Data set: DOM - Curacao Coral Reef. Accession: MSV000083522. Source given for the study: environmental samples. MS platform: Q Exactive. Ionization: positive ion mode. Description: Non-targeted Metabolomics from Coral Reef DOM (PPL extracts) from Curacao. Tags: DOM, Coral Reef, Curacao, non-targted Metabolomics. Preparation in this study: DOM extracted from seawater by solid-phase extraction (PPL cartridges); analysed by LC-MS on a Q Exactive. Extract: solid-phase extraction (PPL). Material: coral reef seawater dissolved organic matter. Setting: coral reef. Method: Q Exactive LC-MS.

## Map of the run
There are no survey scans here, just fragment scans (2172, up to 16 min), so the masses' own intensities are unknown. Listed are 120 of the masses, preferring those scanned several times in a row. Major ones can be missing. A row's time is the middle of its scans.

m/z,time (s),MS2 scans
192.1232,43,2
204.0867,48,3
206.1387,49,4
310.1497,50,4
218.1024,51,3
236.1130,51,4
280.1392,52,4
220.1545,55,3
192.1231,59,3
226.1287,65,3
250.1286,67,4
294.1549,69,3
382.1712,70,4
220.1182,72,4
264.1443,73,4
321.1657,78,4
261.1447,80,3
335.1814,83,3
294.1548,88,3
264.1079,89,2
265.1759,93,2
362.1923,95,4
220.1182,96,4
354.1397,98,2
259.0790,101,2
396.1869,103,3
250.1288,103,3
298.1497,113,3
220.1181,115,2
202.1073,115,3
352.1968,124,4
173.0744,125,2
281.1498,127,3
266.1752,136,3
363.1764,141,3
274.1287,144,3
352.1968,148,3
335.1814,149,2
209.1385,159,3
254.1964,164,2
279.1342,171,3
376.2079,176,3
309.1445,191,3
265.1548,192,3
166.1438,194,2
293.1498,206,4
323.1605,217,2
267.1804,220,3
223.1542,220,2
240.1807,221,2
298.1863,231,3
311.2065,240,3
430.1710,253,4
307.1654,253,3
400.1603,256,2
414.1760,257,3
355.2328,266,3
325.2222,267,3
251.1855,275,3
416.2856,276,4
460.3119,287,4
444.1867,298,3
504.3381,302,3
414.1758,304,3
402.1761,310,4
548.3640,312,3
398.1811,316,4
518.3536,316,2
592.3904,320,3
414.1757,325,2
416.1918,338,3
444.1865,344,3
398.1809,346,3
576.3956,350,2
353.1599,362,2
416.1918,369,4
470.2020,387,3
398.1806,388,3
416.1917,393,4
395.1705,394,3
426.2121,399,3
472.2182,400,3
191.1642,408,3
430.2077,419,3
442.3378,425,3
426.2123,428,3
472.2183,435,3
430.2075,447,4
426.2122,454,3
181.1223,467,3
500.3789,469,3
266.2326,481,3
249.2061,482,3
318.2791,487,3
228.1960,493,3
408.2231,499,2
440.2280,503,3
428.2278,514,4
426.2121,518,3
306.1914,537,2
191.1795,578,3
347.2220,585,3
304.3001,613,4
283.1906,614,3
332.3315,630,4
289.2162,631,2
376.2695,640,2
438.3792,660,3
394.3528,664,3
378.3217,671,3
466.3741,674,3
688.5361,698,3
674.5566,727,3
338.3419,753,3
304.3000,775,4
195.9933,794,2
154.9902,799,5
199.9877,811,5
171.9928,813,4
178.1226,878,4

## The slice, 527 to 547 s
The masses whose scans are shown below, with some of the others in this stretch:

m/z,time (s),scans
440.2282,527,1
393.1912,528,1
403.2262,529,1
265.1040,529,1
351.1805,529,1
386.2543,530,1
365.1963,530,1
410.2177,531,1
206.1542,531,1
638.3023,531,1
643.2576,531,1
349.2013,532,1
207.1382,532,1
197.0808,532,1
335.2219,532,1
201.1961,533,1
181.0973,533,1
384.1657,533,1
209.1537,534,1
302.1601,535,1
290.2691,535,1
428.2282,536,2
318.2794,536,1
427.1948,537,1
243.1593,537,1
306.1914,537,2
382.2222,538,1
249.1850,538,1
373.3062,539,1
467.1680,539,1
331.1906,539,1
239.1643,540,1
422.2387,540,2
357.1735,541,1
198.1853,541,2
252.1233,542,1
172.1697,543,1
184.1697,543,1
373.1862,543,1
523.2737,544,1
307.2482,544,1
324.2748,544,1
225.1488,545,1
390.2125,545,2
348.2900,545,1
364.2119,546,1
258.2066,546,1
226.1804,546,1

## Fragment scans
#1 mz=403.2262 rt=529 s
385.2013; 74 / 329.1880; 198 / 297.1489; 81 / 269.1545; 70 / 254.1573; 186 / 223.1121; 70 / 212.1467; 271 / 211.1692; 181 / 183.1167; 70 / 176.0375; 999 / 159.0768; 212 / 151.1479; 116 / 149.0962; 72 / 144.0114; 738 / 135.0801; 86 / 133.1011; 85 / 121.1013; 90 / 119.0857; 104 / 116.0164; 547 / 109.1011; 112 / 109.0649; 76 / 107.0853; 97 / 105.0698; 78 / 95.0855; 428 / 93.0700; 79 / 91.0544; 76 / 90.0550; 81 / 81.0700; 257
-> Tentative composition C19H35N2O5S+. Confidence 0.56.
Fragment ions: 81.0700 = C6H9+; 90.0550 = C3H8NO2+; 91.0544 = C7H7+; 93.0700 = C7H9+; 95.0855 = C7H11+; 105.0698 = C8H9+; 107.0853 = C8H11+; 109.0649 = C7H9O+; 109.1011 = C8H13+; 116.0164 = C4H6NOS+; 119.0857 = C9H11+; 121.1013 = C9H13+; 133.1011 = C10H13+; 135.0801 = C9H11O+; 144.0114 = C5H6NO2S+; 149.0962 = C10H13O+; 151.1479 = C11H19+; 159.0768 = C6H11N2O3+; 176.0375 = C6H10NO3S+; 183.1167 = C14H15+; 211.1692 = C13H23O2+; 212.1467 = C12H22NS+; 223.1121 = C16H15O+; 254.1573 = C14H24NOS+

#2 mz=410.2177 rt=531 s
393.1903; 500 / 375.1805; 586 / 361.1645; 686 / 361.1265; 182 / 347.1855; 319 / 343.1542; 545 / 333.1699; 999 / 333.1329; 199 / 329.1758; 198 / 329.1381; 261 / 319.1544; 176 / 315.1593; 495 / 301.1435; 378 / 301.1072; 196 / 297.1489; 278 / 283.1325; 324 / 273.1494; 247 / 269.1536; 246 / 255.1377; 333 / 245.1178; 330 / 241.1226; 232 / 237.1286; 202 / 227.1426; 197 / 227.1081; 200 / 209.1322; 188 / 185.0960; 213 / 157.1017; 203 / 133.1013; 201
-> Likely formula C21H28O7 ([M+NH4]+, ion C21H32NO7+). Confidence 0.96.
Fragment ions: 133.1013 = C10H13+; 157.1017 = C12H13+; 185.0960 = C13H13O+; 209.1322 = C16H17+; 227.1426 = C16H19O+; 245.1178 = C15H17O3+; 269.1536 = C18H21O2+; 273.1494 = C17H21O3+; 283.1325 = C18H19O3+; 297.1489 = C19H21O3+; 301.1435 = C18H21O4+; 315.1593 = C19H23O4+; 319.1544 = C18H23O5+ (C3H9NO2 lost); 329.1381 = C19H21O5+; 333.1329 = C18H21O6+; 333.1699 = C19H25O5+ (C2H7NO2 lost); 343.1542 = C20H23O5+; 347.1855 = C20H27O5+ (CH5NO2 lost); 361.1645 = C20H25O6+; 375.1805 = C21H27O6+ (H2O + NH3 lost); 393.1903 = C21H29O7+ (NH3 lost)

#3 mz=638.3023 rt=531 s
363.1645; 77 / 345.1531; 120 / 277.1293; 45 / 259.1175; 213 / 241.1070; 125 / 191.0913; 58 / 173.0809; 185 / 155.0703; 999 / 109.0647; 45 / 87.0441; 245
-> Likely CC(O)CC(=O)OC(C)CC(=O)OC(C)CC(=O)OC(C)CC(=O)OC(C)CC(=O)OC(C)CC(=O)OC(C)CC(=O)O (C28H44O15, [M+NH4]+). Confidence 0.74. Class: Carboxylic acids and derivatives.
Ranked candidates for C28H44O15 [M+NH4]+: CC(O)CC(=O)OC(C)CC(=O)OC(C)CC(=O)OC(C)CC(=O)OC(C)CC(=O)OC(C)CC(=O)OC(C)CC(=O)O (74%); none of these (26%)
Fragment ions: 87.0441 = C4H7O2+; 109.0647 = C7H9O+; 155.0703 = C8H11O3+; 173.0809 = C8H13O4+; 191.0913 = C8H15O5+; 241.1070 = C12H17O5+; 259.1175 = C12H19O6+; 363.1645 = C16H27O9+

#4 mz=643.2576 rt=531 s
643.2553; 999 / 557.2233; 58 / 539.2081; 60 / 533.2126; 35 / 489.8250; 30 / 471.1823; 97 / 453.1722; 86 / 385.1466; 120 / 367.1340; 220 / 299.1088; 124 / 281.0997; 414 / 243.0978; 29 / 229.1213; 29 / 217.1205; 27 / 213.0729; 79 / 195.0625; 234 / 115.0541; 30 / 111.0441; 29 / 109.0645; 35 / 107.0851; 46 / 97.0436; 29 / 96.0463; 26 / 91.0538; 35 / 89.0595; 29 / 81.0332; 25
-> Elutes with scan 3, and the two masses fit one molecule, C28H44O15, as [M+NH4]+ there and [M+Na]+ here. Likely CC(O)CC(=O)OC(C)CC(=O)OC(C)CC(=O)OC(C)CC(=O)OC(C)CC(=O)OC(C)CC(=O)OC(C)CC(=O)O (C28H44O15, [M+Na]+). Confidence 0.78. Class: Carboxylic acids and derivatives.
Ranked candidates for C28H44O15 [M+Na]+: CC(O)CC(=O)OC(C)CC(=O)OC(C)CC(=O)OC(C)CC(=O)OC(C)CC(=O)OC(C)CC(=O)OC(C)CC(=O)O (78%); none of these (22%)
Fragment ions: 81.0332 = C5H5O+; 89.0595 = C4H9O2+; 91.0538 = C7H7+; 107.0851 = C8H11+; 109.0645 = C7H9O+; 111.0441 = C6H7O2+; 115.0541 = C9H7+; 195.0625 = C8H12NaO4+; 213.0729 = C8H14NaO5+; 217.1205 = C12H18NaO2+; 229.1213 = C15H17O2+; 281.0997 = C12H18NaO6+; 385.1466 = C16H26NaO9+; 453.1722 = C20H30NaO10+; 471.1823 = C20H32NaO11+; 557.2233 = C26H37O13+; 643.2553 = C28H44NaO15+ (precursor)

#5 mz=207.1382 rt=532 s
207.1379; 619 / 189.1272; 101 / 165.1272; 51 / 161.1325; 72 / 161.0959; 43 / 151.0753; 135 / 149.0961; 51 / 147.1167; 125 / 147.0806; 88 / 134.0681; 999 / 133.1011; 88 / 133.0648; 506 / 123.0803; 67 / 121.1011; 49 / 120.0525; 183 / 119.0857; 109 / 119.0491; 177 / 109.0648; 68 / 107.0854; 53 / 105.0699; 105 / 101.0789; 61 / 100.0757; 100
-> Likely formula C13H18O2 ([M+H]+, ion C13H19O2+). Confidence 0.86.
Fragment ions: 105.0699 = C8H9+; 107.0854 = C8H11+; 109.0648 = C7H9O+ (C6H10O lost); 119.0491 = C8H7O+ (C5H12O lost); 119.0857 = C9H11+ (C4H8O2 lost); 121.1011 = C9H13+ (C4H6O2 lost); 123.0803 = C8H11O+ (C5H8O lost); 133.0648 = C9H9O+ (C4H10O lost); 133.1011 = C10H13+ (C3H6O2 lost); 147.0806 = C10H11O+ (C3H8O lost); 147.1167 = C11H15+ (C2H4O2 lost); 149.0961 = C10H13O+ (C3H6O lost); 151.0753 = C9H11O2+ (C4H8 lost); 161.0959 = C11H13O+ (C2H6O lost); 161.1325 = C12H17+ (CH2O2 lost); 165.1272 = C11H17O+ (C2H2O lost); 189.1272 = C13H17O+ (H2O lost); 207.1379 = C13H19O2+ (precursor)

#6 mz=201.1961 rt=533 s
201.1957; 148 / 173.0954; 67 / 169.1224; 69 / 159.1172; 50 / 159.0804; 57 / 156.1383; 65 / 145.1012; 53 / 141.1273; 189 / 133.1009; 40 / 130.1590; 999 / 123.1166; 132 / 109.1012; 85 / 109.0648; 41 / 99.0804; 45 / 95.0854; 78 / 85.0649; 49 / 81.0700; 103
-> Likely formula C11H24N2O ([M+H]+, ion C11H25N2O+). Confidence 0.94.
Fragment ions: 81.0700 = C6H9+; 85.0649 = C5H9O+; 95.0854 = C7H11+; 99.0804 = C6H11O+; 109.0648 = C7H9O+; 109.1012 = C8H13+; 123.1166 = C9H15+; 130.1590 = C8H20N+ (C3H5NO lost); 141.1273 = C9H17O+ (C2H8N2 lost); 156.1383 = C9H18NO+ (C2H7N lost); 201.1957 = C11H25N2O+ (precursor)

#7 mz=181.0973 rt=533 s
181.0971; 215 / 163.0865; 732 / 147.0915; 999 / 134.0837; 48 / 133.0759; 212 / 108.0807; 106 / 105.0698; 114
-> Ion formula C9H13N2O2+; adduct and structure open. Confidence 0.99. Class: Benzene and substituted derivatives.
Fragment ions: 105.0698 = C8H9+ (CH4N2O2 lost); 108.0807 = C7H10N+ (C2H3NO2 lost); 133.0759 = C8H9N2+ (CH4O2 lost); 163.0865 = C9H11N2O+ (H2O lost); 181.0971 = C9H13N2O2+ (precursor)

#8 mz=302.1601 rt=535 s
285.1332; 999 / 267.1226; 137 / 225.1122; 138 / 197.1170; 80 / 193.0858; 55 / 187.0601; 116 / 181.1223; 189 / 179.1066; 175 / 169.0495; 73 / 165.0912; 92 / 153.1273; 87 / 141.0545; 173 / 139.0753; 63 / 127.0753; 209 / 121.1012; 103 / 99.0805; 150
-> Likely formula C14H20O6 ([M+NH4]+, ion C14H24NO6+). Confidence 0.99.
Fragment ions: 99.0805 = C6H11O+; 121.1012 = C9H13+; 127.0753 = C7H11O2+; 139.0753 = C8H11O2+; 141.0545 = C7H9O3+; 153.1273 = C10H17O+; 165.0912 = C10H13O2+; 169.0495 = C8H9O4+; 179.1066 = C11H15O2+; 181.1223 = C11H17O2+; 187.0601 = C8H11O5+; 193.0858 = C11H13O3+; 197.1170 = C11H17O3+; 225.1122 = C12H17O4+ (C2H7NO2 lost); 267.1226 = C14H19O5+ (H2O + NH3 lost); 285.1332 = C14H21O6+ (NH3 lost)

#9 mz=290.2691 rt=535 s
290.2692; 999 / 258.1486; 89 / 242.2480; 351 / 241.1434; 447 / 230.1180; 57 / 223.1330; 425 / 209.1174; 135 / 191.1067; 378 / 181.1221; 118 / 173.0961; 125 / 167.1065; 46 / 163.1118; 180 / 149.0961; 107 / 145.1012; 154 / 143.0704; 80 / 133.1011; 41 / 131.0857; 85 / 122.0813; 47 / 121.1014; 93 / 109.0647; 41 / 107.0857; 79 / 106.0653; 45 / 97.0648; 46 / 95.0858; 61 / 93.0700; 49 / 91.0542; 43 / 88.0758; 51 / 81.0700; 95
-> Ion formula C16H36NO3+; adduct and structure open. Another ion of the same compound would help confirm this. Some main peaks are unassigned, so the spectrum may be mixed.

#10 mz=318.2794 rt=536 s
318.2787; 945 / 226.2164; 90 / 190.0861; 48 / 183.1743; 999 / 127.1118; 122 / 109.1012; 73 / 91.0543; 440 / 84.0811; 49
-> Likely formula C21H36NO ([M]+, ion C21H36NO+). Confidence 0.77.
Ranked candidates for C21H36NO [M]+: CCCCCCCC(=O)CCCC[N+](C)(C)Cc1ccccc1 (in silico) (19%); none of these (81%)
Fragment ions: 84.0811 = C5H10N+; 91.0543 = C7H7+; 109.1012 = C8H13+; 127.1118 = C8H15O+; 183.1743 = C12H23O+; 226.2164 = C14H28NO+ (C7H8 lost); 318.2787 = C21H36NO+ (precursor)

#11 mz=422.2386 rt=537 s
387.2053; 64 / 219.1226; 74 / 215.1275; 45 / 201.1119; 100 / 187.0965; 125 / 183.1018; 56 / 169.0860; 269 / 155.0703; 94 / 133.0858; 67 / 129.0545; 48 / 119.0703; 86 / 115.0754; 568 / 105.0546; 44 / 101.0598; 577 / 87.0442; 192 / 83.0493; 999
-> Likely formula C19H32O9 ([M+NH4]+, ion C19H36NO9+). This scan alone may not settle the call. Confidence 0.93.
Fragment ions: 83.0493 = C5H7O+; 87.0442 = C4H7O2+; 101.0598 = C5H9O2+; 105.0546 = C4H9O3+; 115.0754 = C6H11O2+; 119.0703 = C5H11O3+; 129.0545 = C6H9O3+; 133.0858 = C6H13O3+; 155.0703 = C8H11O3+; 169.0860 = C9H13O3+; 183.1018 = C10H15O3+; 187.0965 = C9H15O4+; 201.1119 = C10H17O4+; 215.1275 = C11H19O4+; 219.1226 = C10H19O5+

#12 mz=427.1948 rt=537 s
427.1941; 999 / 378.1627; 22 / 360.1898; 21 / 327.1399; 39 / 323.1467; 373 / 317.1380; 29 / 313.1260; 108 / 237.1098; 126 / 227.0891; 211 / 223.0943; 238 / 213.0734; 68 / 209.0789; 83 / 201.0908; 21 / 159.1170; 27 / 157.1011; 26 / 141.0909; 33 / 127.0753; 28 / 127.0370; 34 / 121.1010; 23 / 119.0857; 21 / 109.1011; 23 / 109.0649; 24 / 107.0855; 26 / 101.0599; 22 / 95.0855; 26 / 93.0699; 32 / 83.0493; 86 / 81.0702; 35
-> Comes out with scan 11, and the two masses fit one molecule, C19H32O9, as [M+NH4]+ there and [M+Na]+ here. The ion is then C19H32NaO9+.
Fragment ions: 81.0702 = C6H9+; 83.0493 = C5H7O+; 93.0699 = C7H9+; 95.0855 = C7H11+; 101.0599 = C5H9O2+; 107.0855 = C8H11+; 109.0649 = C7H9O+; 109.1011 = C8H13+; 119.0857 = C9H11+; 121.1010 = C9H13+; 127.0370 = C4H8NaO3+; 127.0753 = C7H11O2+; 141.0909 = C8H13O2+; 157.1011 = C12H13+; 159.1170 = C12H15+; 201.0908 = C13H13O2+; 209.0789 = C9H14NaO4+; 213.0734 = C8H14NaO5+; 223.0943 = C10H16NaO4+; 227.0891 = C9H16NaO5+; 237.1098 = C11H18NaO4+; 313.1260 = C13H22NaO7+; 317.1380 = C18H21O5+; 323.1467 = C15H24NaO6+; 427.1941 = C19H32NaO9+ (precursor)

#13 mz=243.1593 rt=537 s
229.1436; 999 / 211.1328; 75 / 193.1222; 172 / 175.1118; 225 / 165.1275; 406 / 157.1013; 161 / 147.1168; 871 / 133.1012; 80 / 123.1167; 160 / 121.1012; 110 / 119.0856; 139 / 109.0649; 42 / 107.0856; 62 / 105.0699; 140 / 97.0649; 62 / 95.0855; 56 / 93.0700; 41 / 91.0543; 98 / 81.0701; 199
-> A weak lead: FA 12:2;O2 methyl ester, C13H22O4, [M+H]+. Confidence 0.55.
Fragment ions: 81.0701 = C6H9+; 91.0543 = C7H7+; 93.0700 = C7H9+; 95.0855 = C7H11+; 97.0649 = C6H9O+; 105.0699 = C8H9+; 107.0856 = C8H11+; 109.0649 = C7H9O+; 119.0856 = C9H11+; 121.1012 = C9H13+; 123.1167 = C9H15+; 133.1012 = C10H13+; 147.1168 = C11H15+; 157.1013 = C12H13+; 165.1275 = C11H17O+ (C2H6O3 lost); 175.1118 = C12H15O+; 193.1222 = C12H17O2+; 211.1328 = C12H19O3+ (CH4O lost); 229.1436 = C12H21O4+ (CH2 lost)

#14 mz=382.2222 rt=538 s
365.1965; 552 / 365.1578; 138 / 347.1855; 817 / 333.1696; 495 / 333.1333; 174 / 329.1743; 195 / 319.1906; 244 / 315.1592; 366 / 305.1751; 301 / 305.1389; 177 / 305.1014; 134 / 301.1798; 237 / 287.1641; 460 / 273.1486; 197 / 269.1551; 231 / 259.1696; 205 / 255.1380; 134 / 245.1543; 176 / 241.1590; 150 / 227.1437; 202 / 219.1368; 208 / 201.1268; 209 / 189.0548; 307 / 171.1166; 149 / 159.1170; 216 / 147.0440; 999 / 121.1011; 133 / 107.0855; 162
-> Likely formula C20H28O6 ([M+NH4]+, ion C20H32NO6+). Confidence 0.94.
Fragment ions: 107.0855 = C8H11+; 121.1011 = C9H13+; 147.0440 = C9H7O2+; 159.1170 = C12H15+; 171.1166 = C13H15+; 189.0548 = C11H9O3+; 201.1268 = C14H17O+; 241.1590 = C17H21O+; 245.1543 = C16H21O2+; 255.1380 = C17H19O2+; 259.1696 = C17H23O2+; 273.1486 = C17H21O3+; 287.1641 = C18H23O3+; 301.1798 = C19H25O3+; 305.1389 = C17H21O5+; 305.1751 = C18H25O4+ (C2H7NO2 lost); 315.1592 = C19H23O4+; 319.1906 = C19H27O4+ (CH5NO2 lost); 329.1743 = C20H25O4+ (2 H2O + NH3 lost); 333.1696 = C19H25O5+; 347.1855 = C20H27O5+ (H2O + NH3 lost); 365.1965 = C20H29O6+ (NH3 lost)

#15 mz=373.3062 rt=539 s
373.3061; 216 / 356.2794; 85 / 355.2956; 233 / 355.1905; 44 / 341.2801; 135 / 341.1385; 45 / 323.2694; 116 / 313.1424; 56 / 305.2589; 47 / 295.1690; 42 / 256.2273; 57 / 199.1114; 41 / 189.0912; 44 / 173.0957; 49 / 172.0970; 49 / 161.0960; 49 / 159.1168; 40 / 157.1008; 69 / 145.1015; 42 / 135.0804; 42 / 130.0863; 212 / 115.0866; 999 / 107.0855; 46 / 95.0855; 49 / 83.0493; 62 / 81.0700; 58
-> Likely formula C20H40N2O4 ([M+H]+, ion C20H41N2O4+). Confidence 0.96. Class: Carboxylic acids and derivatives.
Ranked candidates for C20H40N2O4 [M+H]+: CCCCCCCCCCCCC(O)CC(=O)NC(CCCN)C(=O)O (in silico) (6%); none of these (94%)
Fragment ions: 81.0700 = C6H9+; 83.0493 = C5H7O+; 95.0855 = C7H11+; 107.0855 = C8H11+; 115.0866 = C5H11N2O+; 130.0863 = C6H12NO2+; 135.0804 = C9H11O+; 145.1015 = C11H13+; 157.1008 = C12H13+; 159.1168 = C12H15+; 161.0960 = C11H13O+; 172.0970 = C8H14NO3+; 173.0957 = C12H13O+; 189.0912 = C12H13O2+; 199.1114 = C14H15O+; 256.2273 = C15H30NO2+; 305.2589 = C19H33N2O+; 323.2694 = C19H35N2O2+; 341.2801 = C19H37N2O3+ (CH4O lost); 355.2956 = C20H39N2O3+ (H2O lost); 356.2794 = C20H38NO4+ (NH3 lost); 373.3061 = C20H41N2O4+ (precursor)

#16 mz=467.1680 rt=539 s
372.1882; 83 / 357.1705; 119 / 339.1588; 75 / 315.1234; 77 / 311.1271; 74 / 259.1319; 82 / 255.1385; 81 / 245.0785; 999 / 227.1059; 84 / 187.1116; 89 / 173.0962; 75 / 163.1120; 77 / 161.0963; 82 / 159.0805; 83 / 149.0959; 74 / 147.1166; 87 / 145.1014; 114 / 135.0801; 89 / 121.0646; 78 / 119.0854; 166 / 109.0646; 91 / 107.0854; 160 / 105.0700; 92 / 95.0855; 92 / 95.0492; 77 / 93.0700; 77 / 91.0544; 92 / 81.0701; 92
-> By mass alone: 163.1120 C11H15O+, 149.0959 C10H13O+, 147.1166 C11H15+, 145.1014 C11H13+, 135.0801 C9H11O+, 121.0646 C8H9O+, 119.0854 C9H11+, 109.0646 C7H9O+, 107.0854 C8H11+, 105.0700 C8H9+, 95.0855 C7H11+, 95.0492 C6H7O+, 93.0700 C7H9+, 91.0544 C7H7+, 81.0701 C6H9+.

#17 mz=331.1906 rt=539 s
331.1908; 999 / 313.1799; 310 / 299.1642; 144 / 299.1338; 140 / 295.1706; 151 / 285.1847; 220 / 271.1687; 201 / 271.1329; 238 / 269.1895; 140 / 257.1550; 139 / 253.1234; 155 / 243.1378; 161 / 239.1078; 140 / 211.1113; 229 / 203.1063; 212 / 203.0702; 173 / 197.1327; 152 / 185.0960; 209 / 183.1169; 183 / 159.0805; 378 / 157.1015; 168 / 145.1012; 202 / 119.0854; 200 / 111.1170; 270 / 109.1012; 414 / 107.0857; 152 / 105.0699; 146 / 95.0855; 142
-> Ion formula C20H27O4+; adduct and structure open. Confidence 1.00.
Fragment ions: 95.0855 = C7H11+; 105.0699 = C8H9+; 107.0857 = C8H11+; 109.1012 = C8H13+; 111.1170 = C8H15+; 119.0854 = C9H11+; 145.1012 = C11H13+; 157.1015 = C12H13+; 159.0805 = C11H11O+; 183.1169 = C14H15+; 185.0960 = C13H13O+; 197.1327 = C15H17+; 203.0702 = C12H11O3+; 203.1063 = C13H15O2+; 211.1113 = C15H15O+; 243.1378 = C16H19O2+ (C4H8O2 lost); 269.1895 = C19H25O+ (CH2O3 lost); 271.1329 = C17H19O3+ (C3H8O lost); 271.1687 = C18H23O2+ (C2H4O2 lost); 285.1847 = C19H25O2+ (CH2O2 lost); 299.1642 = C19H23O3+ (CH4O lost); 313.1799 = C20H25O3+ (H2O lost); 331.1908 = C20H27O4+ (precursor)

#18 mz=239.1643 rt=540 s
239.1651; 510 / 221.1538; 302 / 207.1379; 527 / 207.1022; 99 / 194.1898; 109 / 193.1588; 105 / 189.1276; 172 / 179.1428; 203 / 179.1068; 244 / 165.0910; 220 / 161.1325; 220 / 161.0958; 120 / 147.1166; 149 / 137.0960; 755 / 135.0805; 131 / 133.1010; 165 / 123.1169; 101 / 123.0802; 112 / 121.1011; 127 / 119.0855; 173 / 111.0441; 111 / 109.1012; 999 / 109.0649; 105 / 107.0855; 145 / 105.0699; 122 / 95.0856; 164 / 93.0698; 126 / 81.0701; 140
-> Ion formula C14H23O3+; adduct and structure open. This scan alone may not settle the call. Confidence 0.98.
Fragment ions: 81.0701 = C6H9+; 93.0698 = C7H9+; 95.0856 = C7H11+; 105.0699 = C8H9+; 107.0855 = C8H11+; 109.0649 = C7H9O+; 109.1012 = C8H13+; 111.0441 = C6H7O2+; 119.0855 = C9H11+; 121.1011 = C9H13+; 123.0802 = C8H11O+; 123.1169 = C9H15+; 133.1010 = C10H13+; 135.0805 = C9H11O+; 137.0960 = C9H13O+; 147.1166 = C11H15+ (C3H8O3 lost); 161.0958 = C11H13O+; 161.1325 = C12H17+ (C2H6O3 lost); 165.0910 = C10H13O2+ (C4H10O lost); 179.1068 = C11H15O2+ (C3H8O lost); 179.1428 = C12H19O+ (C2H4O2 lost); 189.1276 = C13H17O+; 193.1588 = C13H21O+ (CH2O2 lost); 207.1379 = C13H19O2+ (CH4O lost); 221.1538 = C14H21O2+ (H2O lost); 239.1651 = C14H23O3+ (precursor)

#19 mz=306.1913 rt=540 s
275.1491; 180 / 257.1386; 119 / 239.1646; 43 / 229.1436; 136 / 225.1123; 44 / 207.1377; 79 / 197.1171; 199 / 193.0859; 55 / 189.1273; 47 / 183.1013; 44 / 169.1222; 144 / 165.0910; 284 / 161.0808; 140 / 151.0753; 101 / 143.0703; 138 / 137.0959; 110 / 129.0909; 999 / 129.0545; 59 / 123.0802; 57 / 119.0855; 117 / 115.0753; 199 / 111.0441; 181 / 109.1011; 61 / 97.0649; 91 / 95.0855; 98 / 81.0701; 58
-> Ion formula C14H28NO6+; adduct and structure open. Confidence 1.00.
Fragment ions: 81.0701 = C6H9+; 95.0855 = C7H11+; 97.0649 = C6H9O+; 109.1011 = C8H13+; 111.0441 = C6H7O2+; 115.0753 = C6H11O2+; 119.0855 = C9H11+; 123.0802 = C8H11O+; 129.0545 = C6H9O3+; 129.0909 = C7H13O2+; 137.0959 = C9H13O+; 143.0703 = C7H11O3+; 151.0753 = C9H11O2+; 161.0808 = C7H13O4+; 165.0910 = C10H13O2+; 169.1222 = C10H17O2+; 189.1273 = C13H17O+; 193.0859 = C11H13O3+; 197.1171 = C11H17O3+; 207.1377 = C13H19O2+; 225.1123 = C12H17O4+; 229.1436 = C12H21O4+ (C2H7NO2 lost); 257.1386 = C13H21O5+; 275.1491 = C13H23O6+ (CH5N lost)

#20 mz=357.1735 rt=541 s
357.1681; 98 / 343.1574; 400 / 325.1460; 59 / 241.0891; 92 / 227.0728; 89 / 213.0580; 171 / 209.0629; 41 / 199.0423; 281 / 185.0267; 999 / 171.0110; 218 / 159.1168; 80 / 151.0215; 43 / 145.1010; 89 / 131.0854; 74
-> Likely formula C18H28O5S ([M+H]+, ion C18H29O5S+). Confidence 0.98.
Fragment ions: 131.0854 = C10H11+; 145.1010 = C11H13+; 151.0215 = C8H7OS+; 159.1168 = C12H15+; 171.0110 = C7H7O3S+; 185.0267 = C8H9O3S+; 199.0423 = C9H11O3S+; 209.0629 = C11H13O2S+; 213.0580 = C10H13O3S+; 227.0728 = C11H15O3S+; 241.0891 = C12H17O3S+; 325.1460 = C17H25O4S+ (CH4O lost); 343.1574 = C17H27O5S+ (CH2 lost)

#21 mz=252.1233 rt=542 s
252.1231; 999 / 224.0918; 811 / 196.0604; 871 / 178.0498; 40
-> Likely CCOC(=O)c1cc(C(=O)OCC)c(C)nc1C (C13H17NO4, [M+H]+). Confidence 0.73. Class: Pyridines and derivatives.
Ranked candidates for C13H17NO4 [M+H]+: CCOC(=O)c1cc(C(=O)OCC)c(C)nc1C (73%); diethyl 2-ethylpyridine-3,5-dicarboxylate, CCOC(=O)c1cnc(CC)c(C(=O)OCC)c1 (8%); none of these (19%)
Fragment ions: 178.0498 = C9H8NO3+ (C4H10O lost); 196.0604 = C9H10NO4+ (C4H8 lost); 224.0918 = C11H14NO4+ (C2H4 lost); 252.1231 = C13H18NO4+ (precursor)

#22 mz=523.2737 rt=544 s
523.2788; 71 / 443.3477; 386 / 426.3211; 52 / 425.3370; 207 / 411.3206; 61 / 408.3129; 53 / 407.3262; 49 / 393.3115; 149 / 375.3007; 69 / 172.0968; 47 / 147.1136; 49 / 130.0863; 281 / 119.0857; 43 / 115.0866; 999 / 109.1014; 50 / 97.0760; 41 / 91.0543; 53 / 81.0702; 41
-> By mass alone: 130.0863 C6H12NO2+, 115.0866 C5H11N2O+, 91.0543 C7H7+.

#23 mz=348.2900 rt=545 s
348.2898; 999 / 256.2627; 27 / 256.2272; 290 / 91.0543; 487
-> Ion formula C22H38NO2+; adduct and structure open. Confidence 1.00.
Fragment ions: 91.0543 = C7H7+; 256.2272 = C15H30NO2+ (C7H8 lost); 256.2627 = C16H34NO+ (C6H4O lost); 348.2898 = C22H38NO2+ (precursor)

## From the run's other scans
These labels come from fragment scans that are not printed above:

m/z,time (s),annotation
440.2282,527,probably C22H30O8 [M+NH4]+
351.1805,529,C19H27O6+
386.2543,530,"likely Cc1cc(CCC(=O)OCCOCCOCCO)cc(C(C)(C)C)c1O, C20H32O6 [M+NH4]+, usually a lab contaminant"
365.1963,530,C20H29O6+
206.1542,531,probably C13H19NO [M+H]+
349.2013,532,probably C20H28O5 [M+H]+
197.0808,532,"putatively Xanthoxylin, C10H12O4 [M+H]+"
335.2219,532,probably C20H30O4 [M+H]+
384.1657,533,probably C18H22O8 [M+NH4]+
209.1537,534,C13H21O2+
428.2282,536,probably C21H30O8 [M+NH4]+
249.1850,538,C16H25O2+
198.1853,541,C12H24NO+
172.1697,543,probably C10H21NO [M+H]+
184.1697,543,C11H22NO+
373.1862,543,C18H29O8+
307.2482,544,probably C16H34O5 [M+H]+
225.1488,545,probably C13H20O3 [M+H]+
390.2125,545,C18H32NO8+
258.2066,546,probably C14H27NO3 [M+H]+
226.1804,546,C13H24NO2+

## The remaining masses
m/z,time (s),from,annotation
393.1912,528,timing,probably [M+H]+ of the molecule that gives 410.2177 (C21H28O7)
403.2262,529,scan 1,tentatively C19H35N2O5S+
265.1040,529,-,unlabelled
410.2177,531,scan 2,probably C21H28O7 [M+NH4]+
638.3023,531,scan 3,"likely CC(O)CC(=O)OC(C)CC(=O)OC(C)CC(=O)OC(C)CC(=O)OC(C)CC(=O)OC(C)CC(=O)OC(C)CC(=O)O, C28H44O15 [M+NH4]+, usually a lab contaminant"
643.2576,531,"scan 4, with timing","probably [M+Na]+ of the molecule that gives 638.3023 (C28H44O15), usually a lab contaminant"
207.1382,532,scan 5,probably C13H18O2 [M+H]+
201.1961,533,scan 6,probably C11H24N2O [M+H]+
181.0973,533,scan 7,C9H13N2O2+
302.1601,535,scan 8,probably C14H20O6 [M+NH4]+
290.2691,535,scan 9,probably C16H36NO3+ (the spectrum may be mixed)
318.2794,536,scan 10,probably C21H36NO [M]+
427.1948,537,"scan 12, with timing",probably [M+Na]+ of the molecule that gives 422.2387 (C19H32O9)
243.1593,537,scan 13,"tentatively FA 12:2;O2 methyl ester, C13H22O4 [M+H]+"
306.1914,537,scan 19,C14H28NO6+
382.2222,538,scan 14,probably C20H28O6 [M+NH4]+
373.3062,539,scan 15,probably C20H40N2O4 [M+H]+
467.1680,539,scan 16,unlabelled
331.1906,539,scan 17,C20H27O4+
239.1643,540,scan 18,probably C14H23O3+
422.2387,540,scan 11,probably C19H32O9 [M+NH4]+
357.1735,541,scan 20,probably C18H28O5S [M+H]+
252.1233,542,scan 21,"likely CCOC(=O)c1cc(C(=O)OCC)c(C)nc1C, C13H17NO4 [M+H]+"
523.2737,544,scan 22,unlabelled
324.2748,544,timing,probably [M+NH4]+ of the molecule that gives 307.2482 (C16H34O5)
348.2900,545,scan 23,C22H38NO2+
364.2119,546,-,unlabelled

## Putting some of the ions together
- At 531 s, 2 masses probably come from one molecule, C21H28O7: 410.2177 [M+NH4]+ and 393.1912 [M+H]+.
- At 531 s, 2 masses probably come from one molecule, likely CC(O)CC(=O)OC(C)CC(=O)OC(C)CC(=O)OC(C)CC(=O)OC(C)CC(=O)OC(C)CC(=O)OC(C)CC(=O)O (C28H44O15), usually a lab contaminant: 638.3023 [M+NH4]+ and 643.2576 [M+Na]+.
- At 540 s, 2 masses probably come from one molecule, C19H32O9: 422.2387 [M+NH4]+ and 427.1948 [M+Na]+.
- At 544 s, 2 masses probably come from one molecule, C16H34O5: 307.2482 [M+H]+ and 324.2748 [M+NH4]+.